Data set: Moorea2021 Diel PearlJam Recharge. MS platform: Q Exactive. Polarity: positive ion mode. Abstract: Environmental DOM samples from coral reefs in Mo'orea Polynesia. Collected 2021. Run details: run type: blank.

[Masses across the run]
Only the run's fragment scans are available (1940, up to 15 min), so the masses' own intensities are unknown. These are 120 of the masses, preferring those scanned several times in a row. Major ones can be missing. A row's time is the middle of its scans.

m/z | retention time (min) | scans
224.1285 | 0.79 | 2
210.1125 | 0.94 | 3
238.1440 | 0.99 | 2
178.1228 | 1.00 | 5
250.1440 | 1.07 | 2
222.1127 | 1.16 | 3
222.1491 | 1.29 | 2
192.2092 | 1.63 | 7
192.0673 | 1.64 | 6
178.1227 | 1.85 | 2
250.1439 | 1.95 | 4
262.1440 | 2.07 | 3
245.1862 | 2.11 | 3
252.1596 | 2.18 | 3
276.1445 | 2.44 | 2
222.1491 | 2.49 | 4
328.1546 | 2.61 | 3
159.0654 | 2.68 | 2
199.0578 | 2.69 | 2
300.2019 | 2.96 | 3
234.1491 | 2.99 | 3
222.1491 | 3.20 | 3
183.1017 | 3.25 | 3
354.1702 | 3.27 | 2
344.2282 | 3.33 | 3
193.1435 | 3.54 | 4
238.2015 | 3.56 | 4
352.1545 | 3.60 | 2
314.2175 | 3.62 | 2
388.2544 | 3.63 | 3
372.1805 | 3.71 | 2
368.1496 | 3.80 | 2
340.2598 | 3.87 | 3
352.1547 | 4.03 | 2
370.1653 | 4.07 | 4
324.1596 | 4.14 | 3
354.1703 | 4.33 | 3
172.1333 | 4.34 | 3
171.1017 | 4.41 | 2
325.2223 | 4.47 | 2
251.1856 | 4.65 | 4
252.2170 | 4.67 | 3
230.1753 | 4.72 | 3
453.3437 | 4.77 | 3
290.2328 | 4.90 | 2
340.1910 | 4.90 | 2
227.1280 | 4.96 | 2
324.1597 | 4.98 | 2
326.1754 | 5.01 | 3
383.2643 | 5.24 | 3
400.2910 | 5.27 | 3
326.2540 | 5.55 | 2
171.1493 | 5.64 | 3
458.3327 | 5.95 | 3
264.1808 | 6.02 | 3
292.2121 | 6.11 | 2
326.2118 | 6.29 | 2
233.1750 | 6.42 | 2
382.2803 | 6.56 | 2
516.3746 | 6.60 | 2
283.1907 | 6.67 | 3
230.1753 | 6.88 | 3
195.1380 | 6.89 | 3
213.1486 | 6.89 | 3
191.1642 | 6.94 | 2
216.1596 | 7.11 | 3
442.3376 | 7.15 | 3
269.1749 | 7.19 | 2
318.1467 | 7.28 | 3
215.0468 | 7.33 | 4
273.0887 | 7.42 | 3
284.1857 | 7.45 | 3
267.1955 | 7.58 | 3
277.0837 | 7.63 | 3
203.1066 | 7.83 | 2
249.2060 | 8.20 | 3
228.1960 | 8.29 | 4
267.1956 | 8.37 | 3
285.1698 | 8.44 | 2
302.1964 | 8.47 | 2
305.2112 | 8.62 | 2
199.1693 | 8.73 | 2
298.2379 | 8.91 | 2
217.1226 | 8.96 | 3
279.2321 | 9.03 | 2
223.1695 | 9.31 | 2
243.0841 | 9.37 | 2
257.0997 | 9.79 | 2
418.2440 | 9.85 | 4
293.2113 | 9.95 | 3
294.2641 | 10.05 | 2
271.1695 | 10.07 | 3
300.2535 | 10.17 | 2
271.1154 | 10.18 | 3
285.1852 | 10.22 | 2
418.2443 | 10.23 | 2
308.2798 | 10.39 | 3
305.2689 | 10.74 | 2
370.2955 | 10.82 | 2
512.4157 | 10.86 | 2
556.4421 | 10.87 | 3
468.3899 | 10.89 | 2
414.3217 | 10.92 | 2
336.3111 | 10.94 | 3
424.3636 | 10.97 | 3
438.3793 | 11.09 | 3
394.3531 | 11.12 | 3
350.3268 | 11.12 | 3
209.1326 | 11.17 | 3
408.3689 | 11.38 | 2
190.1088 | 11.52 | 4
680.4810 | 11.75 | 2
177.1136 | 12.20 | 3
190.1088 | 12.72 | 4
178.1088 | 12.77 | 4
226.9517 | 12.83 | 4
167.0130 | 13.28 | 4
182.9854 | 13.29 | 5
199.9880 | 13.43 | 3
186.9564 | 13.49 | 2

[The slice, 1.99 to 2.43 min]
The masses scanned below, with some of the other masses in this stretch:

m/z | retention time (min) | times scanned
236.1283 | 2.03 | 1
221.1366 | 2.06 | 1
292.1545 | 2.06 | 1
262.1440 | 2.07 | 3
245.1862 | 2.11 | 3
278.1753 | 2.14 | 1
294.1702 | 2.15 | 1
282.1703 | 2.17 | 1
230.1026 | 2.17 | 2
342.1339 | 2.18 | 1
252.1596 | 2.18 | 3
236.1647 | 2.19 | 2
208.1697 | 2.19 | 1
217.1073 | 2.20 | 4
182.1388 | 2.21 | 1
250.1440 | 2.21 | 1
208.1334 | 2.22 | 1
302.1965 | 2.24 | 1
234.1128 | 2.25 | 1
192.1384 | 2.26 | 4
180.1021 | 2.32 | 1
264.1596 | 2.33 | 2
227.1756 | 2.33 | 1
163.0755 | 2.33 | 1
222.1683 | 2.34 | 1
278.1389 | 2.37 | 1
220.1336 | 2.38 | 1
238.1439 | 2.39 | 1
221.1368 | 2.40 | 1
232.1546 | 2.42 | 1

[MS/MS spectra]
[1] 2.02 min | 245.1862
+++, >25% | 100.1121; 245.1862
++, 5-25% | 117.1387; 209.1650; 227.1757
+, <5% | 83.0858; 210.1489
Ion C12H25N2O3+, likely [M+H]+ of C12H24N2O3; structure open.
Assigned peaks:
  83.0858: C6H11+
  100.1121: C6H14N+
  117.1387: C6H17N2+
  209.1650: C12H21N2O+ (loss of 2 H2O)
  210.1489: C12H20NO2+ (loss of H2O + NH3)
  227.1757: C12H23N2O2+ (loss of H2O)
  245.1862: precursor
Possible structures for C12H24N2O3 [M+H]+ (probability):
  6-(6-aminohexylamino)-6-oxohexanoic acid, NCCCCCCNC(=O)CCCCC(=O)O (in silico) 0.22
  not listed 0.78

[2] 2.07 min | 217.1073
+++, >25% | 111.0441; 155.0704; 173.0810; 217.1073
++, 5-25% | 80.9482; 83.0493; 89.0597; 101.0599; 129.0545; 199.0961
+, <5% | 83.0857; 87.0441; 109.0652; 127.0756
Ion formula C10H17O5+; adduct and structure open.
Assigned peaks:
  83.0493: C5H7O+
  89.0597: C4H9O2+
  101.0599: C5H9O2+
  111.0441: C6H7O2+
  127.0756: C7H11O2+ (loss of C3H6O3)
  129.0545: C6H9O3+ (loss of C4H8O2)
  155.0704: C8H11O3+ (loss of C2H6O2)
  173.0810: C8H13O4+ (loss of C2H4O)
  199.0961: C10H15O4+ (loss of H2O)
  217.1073: precursor

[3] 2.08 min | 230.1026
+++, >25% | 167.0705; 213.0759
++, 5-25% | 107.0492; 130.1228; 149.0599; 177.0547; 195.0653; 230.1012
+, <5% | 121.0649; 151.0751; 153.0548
Ion formula C10H16NO5+; adduct and structure open.
Assigned peaks:
  107.0492: C7H7O+
  130.1228: C7H16NO+ (loss of C3O4)
  149.0599: C9H9O2+
  153.0548: C8H9O3+ (loss of C2H7NO2)
  167.0705: C9H11O3+ (loss of CH5NO2)
  177.0547: C10H9O3+ (loss of 2 H2O + NH3)
  195.0653: C10H11O4+ (loss of H2O + NH3)
  213.0759: C10H13O5+ (loss of NH3)
  230.1012: precursor

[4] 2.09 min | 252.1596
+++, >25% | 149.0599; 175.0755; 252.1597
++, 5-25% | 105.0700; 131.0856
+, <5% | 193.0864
Ion formula C14H22NO3+; adduct and structure open.
Assigned peaks:
  105.0700: C8H9+
  131.0856: C10H11+
  149.0599: C9H9O2+
  175.0755: C11H11O2+
  252.1597: precursor

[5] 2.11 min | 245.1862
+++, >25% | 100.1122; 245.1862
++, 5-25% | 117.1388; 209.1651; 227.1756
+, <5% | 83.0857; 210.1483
Ion C12H25N2O3+, likely [M+H]+ of C12H24N2O3; structure open.
Assigned peaks:
  83.0857: C6H11+
  100.1122: C6H14N+
  117.1388: C6H17N2+
  209.1651: C12H21N2O+ (loss of 2 H2O)
  210.1483: C12H20NO2+ (loss of H2O + NH3)
  227.1756: C12H23N2O2+ (loss of H2O)
  245.1862: precursor
Possible structures for C12H24N2O3 [M+H]+ (probability):
  6-(6-aminohexylamino)-6-oxohexanoic acid, NCCCCCCNC(=O)CCCCC(=O)O (in silico) 0.22
  not listed 0.78

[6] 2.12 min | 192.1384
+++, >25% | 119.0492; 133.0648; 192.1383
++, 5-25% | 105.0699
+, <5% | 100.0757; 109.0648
Ion formula C12H18NO+; adduct and structure open. Likely class: Benzene and substituted derivatives.
Assigned peaks:
  100.0757: C5H10NO+ (loss of C7H8)
  105.0699: C8H9+ (loss of C4H9NO)
  119.0492: C8H7O+ (loss of C4H11N)
  133.0648: C9H9O+ (loss of C3H9N)
  192.1383: precursor

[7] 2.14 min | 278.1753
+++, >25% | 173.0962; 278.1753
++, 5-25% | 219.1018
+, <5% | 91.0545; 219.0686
Ion formula C16H24NO3+; adduct and structure open.
Assigned peaks:
  91.0545: C7H7+
  173.0962: C12H13O+
  219.1018: C13H15O3+ (loss of C3H9N)
  278.1753: precursor

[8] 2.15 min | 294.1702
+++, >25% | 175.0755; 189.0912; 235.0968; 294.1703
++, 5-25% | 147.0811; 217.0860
Ion formula C16H24NO4+; adduct and structure open.
Assigned peaks:
  147.0811: C10H11O+
  175.0755: C11H11O2+
  189.0912: C12H13O2+
  217.0860: C13H13O3+
  235.0968: C13H15O4+ (loss of C3H9N)
  294.1703: precursor

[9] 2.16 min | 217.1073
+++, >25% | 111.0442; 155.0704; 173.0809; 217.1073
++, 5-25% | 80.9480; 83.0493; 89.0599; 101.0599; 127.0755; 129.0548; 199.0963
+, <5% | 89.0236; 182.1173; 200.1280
Ion formula C10H17O5+; adduct and structure open.
Assigned peaks:
  83.0493: C5H7O+
  89.0599: C4H9O2+
  101.0599: C5H9O2+
  111.0442: C6H7O2+
  127.0755: C7H11O2+ (loss of C3H6O3)
  129.0548: C6H9O3+ (loss of C4H8O2)
  155.0704: C8H11O3+ (loss of C2H6O2)
  173.0809: C8H13O4+ (loss of C2H4O)
  199.0963: C10H15O4+ (loss of H2O)
  217.1073: precursor

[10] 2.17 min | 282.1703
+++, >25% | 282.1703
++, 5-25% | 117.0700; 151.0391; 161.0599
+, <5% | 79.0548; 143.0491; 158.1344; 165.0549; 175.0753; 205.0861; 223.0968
Ion formula C15H24NO4+; adduct and structure open.
Assigned peaks:
  79.0548: C6H7+
  117.0700: C9H9+
  143.0491: C10H7O+
  151.0391: C8H7O3+
  165.0549: C9H9O3+
  205.0861: C12H13O3+
  223.0968: C12H15O4+ (loss of C3H9N)
  282.1703: precursor

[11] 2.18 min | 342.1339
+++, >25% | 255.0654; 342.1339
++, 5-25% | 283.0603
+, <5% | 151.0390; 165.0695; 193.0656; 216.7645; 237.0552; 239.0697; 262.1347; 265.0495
Best ion formula, uncertain: C19H20NO5+.
Assigned peaks:
  151.0390: C8H7O3+
  237.0552: C15H9O3+
  239.0697: C15H11O3+
  255.0654: C15H11O4+ (loss of C4H9NO)
  283.0603: C16H11O5+ (loss of C3H9N)
  342.1339: precursor

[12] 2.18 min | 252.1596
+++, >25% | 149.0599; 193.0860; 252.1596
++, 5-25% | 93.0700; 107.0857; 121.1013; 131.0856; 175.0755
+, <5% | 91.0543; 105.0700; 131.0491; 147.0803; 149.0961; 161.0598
Ion formula C14H22NO3+; adduct and structure open.
Assigned peaks:
  93.0700: C7H9+
  105.0700: C8H9+
  107.0857: C8H11+
  121.1013: C9H13+
  131.0856: C10H11+
  147.0803: C10H11O+
  149.0599: C9H9O2+
  149.0961: C10H13O+
  175.0755: C11H11O2+
  193.0860: C11H13O3+ (loss of C3H9N)
  252.1596: precursor

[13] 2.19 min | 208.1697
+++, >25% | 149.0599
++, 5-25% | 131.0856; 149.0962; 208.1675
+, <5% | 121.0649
Best ion formula, uncertain: C13H22NO+. Some main peaks are unassigned, so the spectrum may be mixed.

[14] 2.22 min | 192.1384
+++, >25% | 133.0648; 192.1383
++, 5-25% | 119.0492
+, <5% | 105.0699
Ion formula C12H18NO+; adduct and structure open.
Assigned peaks:
  105.0699: C8H9+ (loss of C4H9NO)
  119.0492: C8H7O+ (loss of C4H11N)
  133.0648: C9H9O+ (loss of C3H9N)
  192.1383: precursor

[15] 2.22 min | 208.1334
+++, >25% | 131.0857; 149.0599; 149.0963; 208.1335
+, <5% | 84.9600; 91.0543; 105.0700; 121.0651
Ion formula C12H18NO2+; adduct and structure open.
Assigned peaks:
  105.0700: C8H9+
  131.0857: C10H11+ (loss of C2H7NO2)
  149.0599: C9H9O2+ (loss of C3H9N)
  149.0963: C10H13O+ (loss of C2H5NO)
  208.1335: precursor

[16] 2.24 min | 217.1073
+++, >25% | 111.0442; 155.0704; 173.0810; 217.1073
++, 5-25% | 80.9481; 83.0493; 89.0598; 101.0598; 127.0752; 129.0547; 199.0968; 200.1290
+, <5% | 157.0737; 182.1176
Ion formula C10H17O5+; adduct and structure open.
Assigned peaks:
  83.0493: C5H7O+
  89.0598: C4H9O2+
  101.0598: C5H9O2+
  111.0442: C6H7O2+
  127.0752: C7H11O2+ (loss of C3H6O3)
  129.0547: C6H9O3+ (loss of C4H8O2)
  155.0704: C8H11O3+ (loss of C2H6O2)
  173.0810: C8H13O4+ (loss of C2H4O)
  199.0968: C10H15O4+ (loss of H2O)
  217.1073: precursor

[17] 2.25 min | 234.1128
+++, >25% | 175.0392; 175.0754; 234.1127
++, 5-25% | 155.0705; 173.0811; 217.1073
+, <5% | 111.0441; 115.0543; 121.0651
Best ion formula, uncertain: C13H16NO3+.
Assigned peaks:
  155.0705: C8H11O3+ (loss of C5H5N)
  175.0392: C10H7O3+ (loss of C3H9N)
  175.0754: C11H11O2+ (loss of C2H5NO)
  234.1127: precursor

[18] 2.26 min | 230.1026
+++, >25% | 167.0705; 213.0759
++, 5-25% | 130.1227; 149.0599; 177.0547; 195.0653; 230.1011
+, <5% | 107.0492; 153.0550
Ion formula C10H16NO5+; adduct and structure open.
Assigned peaks:
  107.0492: C7H7O+
  130.1227: C7H16NO+ (loss of C3O4)
  149.0599: C9H9O2+
  153.0550: C8H9O3+ (loss of C2H7NO2)
  167.0705: C9H11O3+ (loss of CH5NO2)
  177.0547: C10H9O3+ (loss of 2 H2O + NH3)
  195.0653: C10H11O4+ (loss of H2O + NH3)
  213.0759: C10H13O5+ (loss of NH3)
  230.1011: precursor

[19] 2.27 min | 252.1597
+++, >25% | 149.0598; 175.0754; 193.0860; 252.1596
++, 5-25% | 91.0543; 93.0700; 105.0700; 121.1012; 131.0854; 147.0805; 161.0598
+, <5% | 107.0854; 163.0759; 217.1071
Ion formula C14H22NO3+; adduct and structure open.
Assigned peaks:
  91.0543: C7H7+
  93.0700: C7H9+
  105.0700: C8H9+
  107.0854: C8H11+
  121.1012: C9H13+
  131.0854: C10H11+
  147.0805: C10H11O+
  149.0598: C9H9O2+
  163.0759: C10H11O2+ (loss of C4H11NO)
  175.0754: C11H11O2+
  193.0860: C11H13O3+ (loss of C3H9N)
  252.1596: precursor

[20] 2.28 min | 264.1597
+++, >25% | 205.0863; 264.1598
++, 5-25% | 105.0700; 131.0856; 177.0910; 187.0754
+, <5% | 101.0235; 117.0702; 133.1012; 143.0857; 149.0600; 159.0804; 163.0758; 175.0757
Ion formula C15H22NO3+; adduct and structure open.
Assigned peaks:
  101.0235: C4H5O3+
  105.0700: C8H9+
  117.0702: C9H9+
  131.0856: C10H11+
  133.1012: C10H13+
  143.0857: C11H11+
  149.0600: C9H9O2+
  159.0804: C11H11O+
  163.0758: C10H11O2+
  175.0757: C11H11O2+ (loss of C4H11NO)
  177.0910: C11H13O2+ (loss of C4H9NO)
  187.0754: C12H11O2+
  205.0863: C12H13O3+ (loss of C3H9N)
  264.1598: precursor

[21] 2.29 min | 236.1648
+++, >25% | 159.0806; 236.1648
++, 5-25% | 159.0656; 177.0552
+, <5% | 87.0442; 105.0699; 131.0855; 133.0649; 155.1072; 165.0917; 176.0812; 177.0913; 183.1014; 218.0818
Ion formula C14H22NO2+; adduct and structure open.
Assigned peaks:
  105.0699: C8H9+
  131.0855: C10H11+
  133.0649: C9H9O+
  155.1072: C9H15O2+ (loss of C5H7N)
  159.0806: C11H11O+
  177.0913: C11H13O2+ (loss of C3H9N)
  236.1648: precursor

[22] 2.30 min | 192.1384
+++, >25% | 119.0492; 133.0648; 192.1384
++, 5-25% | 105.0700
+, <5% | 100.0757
Ion formula C12H18NO+; adduct and structure open. Likely class: Benzene and substituted derivatives.
Assigned peaks:
  100.0757: C5H10NO+ (loss of C7H8)
  105.0700: C8H9+ (loss of C4H9NO)
  119.0492: C8H7O+ (loss of C4H11N)
  133.0648: C9H9O+ (loss of C3H9N)
  192.1384: precursor

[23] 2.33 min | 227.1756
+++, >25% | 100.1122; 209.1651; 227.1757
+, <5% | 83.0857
Ion formula C12H23N2O2+; adduct and structure open.
Assigned peaks:
  83.0857: C6H11+
  100.1122: C6H14N+
  209.1651: C12H21N2O+ (loss of H2O)
  227.1757: precursor

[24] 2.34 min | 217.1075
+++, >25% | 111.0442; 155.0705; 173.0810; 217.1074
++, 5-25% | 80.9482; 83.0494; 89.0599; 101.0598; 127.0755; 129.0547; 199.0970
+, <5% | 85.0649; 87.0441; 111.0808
Ion formula C10H17O5+; adduct and structure open.
Assigned peaks:
  83.0494: C5H7O+
  89.0599: C4H9O2+
  101.0598: C5H9O2+
  111.0442: C6H7O2+
  127.0755: C7H11O2+ (loss of C3H6O3)
  129.0547: C6H9O3+ (loss of C4H8O2)
  155.0705: C8H11O3+ (loss of C2H6O2)
  173.0810: C8H13O4+ (loss of C2H4O)
  199.0970: C10H15O4+ (loss of H2O)
  217.1074: precursor

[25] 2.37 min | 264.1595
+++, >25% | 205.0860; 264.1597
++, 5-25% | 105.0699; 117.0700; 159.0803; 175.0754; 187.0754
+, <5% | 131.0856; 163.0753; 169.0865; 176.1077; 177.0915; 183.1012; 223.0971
Ion formula C15H22NO3+; adduct and structure open.
Assigned peaks:
  105.0699: C8H9+
  117.0700: C9H9+
  131.0856: C10H11+
  159.0803: C11H11O+
  163.0753: C10H11O2+
  175.0754: C11H11O2+ (loss of C4H11NO)
  176.1077: C11H14NO+ (loss of C4H8O2)
  183.1012: C10H15O3+ (loss of C5H7N)
  187.0754: C12H11O2+
  205.0860: C12H13O3+ (loss of C3H9N)
  264.1597: precursor

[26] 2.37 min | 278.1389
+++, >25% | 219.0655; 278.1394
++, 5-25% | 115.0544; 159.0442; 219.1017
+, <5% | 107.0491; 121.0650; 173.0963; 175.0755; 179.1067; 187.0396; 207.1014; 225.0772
Ion formula C15H20NO4+; adduct and structure open.
Assigned peaks:
  115.0544: C9H7+
  159.0442: C10H7O2+
  219.0655: C12H11O4+ (loss of C3H9N)
  219.1017: C13H15O3+ (loss of C2H5NO)
  278.1394: precursor

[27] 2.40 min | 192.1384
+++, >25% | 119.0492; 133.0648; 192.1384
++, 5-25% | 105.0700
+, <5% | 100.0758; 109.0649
Ion formula C12H18NO+; adduct and structure open. Likely class: Benzene and substituted derivatives.
Assigned peaks:
  100.0758: C5H10NO+ (loss of C7H8)
  105.0700: C8H9+ (loss of C4H9NO)
  119.0492: C8H7O+ (loss of C4H11N)
  133.0648: C9H9O+ (loss of C3H9N)
  192.1384: precursor

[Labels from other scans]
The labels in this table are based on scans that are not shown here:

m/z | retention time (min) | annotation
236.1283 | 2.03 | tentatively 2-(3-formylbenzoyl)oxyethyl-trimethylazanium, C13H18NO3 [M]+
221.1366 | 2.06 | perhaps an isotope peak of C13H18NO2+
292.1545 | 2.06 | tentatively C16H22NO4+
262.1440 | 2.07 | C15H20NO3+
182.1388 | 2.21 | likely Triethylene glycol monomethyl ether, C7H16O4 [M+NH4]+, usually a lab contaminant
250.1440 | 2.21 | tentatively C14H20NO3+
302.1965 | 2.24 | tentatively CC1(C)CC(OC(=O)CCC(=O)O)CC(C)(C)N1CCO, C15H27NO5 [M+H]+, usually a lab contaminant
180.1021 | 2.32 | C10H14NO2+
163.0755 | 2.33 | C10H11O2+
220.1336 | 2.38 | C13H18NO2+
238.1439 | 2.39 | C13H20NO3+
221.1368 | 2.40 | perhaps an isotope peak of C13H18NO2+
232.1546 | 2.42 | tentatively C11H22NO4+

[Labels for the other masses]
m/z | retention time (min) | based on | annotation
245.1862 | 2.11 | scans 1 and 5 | probably C12H24N2O3 [M+H]+
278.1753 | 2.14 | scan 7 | C16H24NO3+
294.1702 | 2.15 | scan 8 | C16H24NO4+
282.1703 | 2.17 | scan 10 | C15H24NO4+
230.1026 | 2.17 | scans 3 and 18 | C10H16NO5+
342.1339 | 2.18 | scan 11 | tentatively C19H20NO5+
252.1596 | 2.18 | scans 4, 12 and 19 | C14H22NO3+
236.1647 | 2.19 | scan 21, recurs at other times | C14H22NO2+ (perhaps background, or a peak's tail)
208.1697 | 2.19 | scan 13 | tentatively C13H22NO+ (the spectrum may be mixed)
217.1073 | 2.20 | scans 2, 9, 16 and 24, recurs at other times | C10H17O5+ (perhaps background, or a peak's tail)
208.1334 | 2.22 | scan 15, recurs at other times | C12H18NO2+ (perhaps background, or a peak's tail)
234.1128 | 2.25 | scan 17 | tentatively C13H16NO3+
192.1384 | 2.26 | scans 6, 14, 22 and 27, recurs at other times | C12H18NO+ (perhaps background, or a peak's tail)
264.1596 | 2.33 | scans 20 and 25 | C15H22NO3+
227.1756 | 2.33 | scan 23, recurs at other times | C12H23N2O2+ (perhaps background, or a peak's tail)
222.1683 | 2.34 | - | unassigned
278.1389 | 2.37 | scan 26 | C15H20NO4+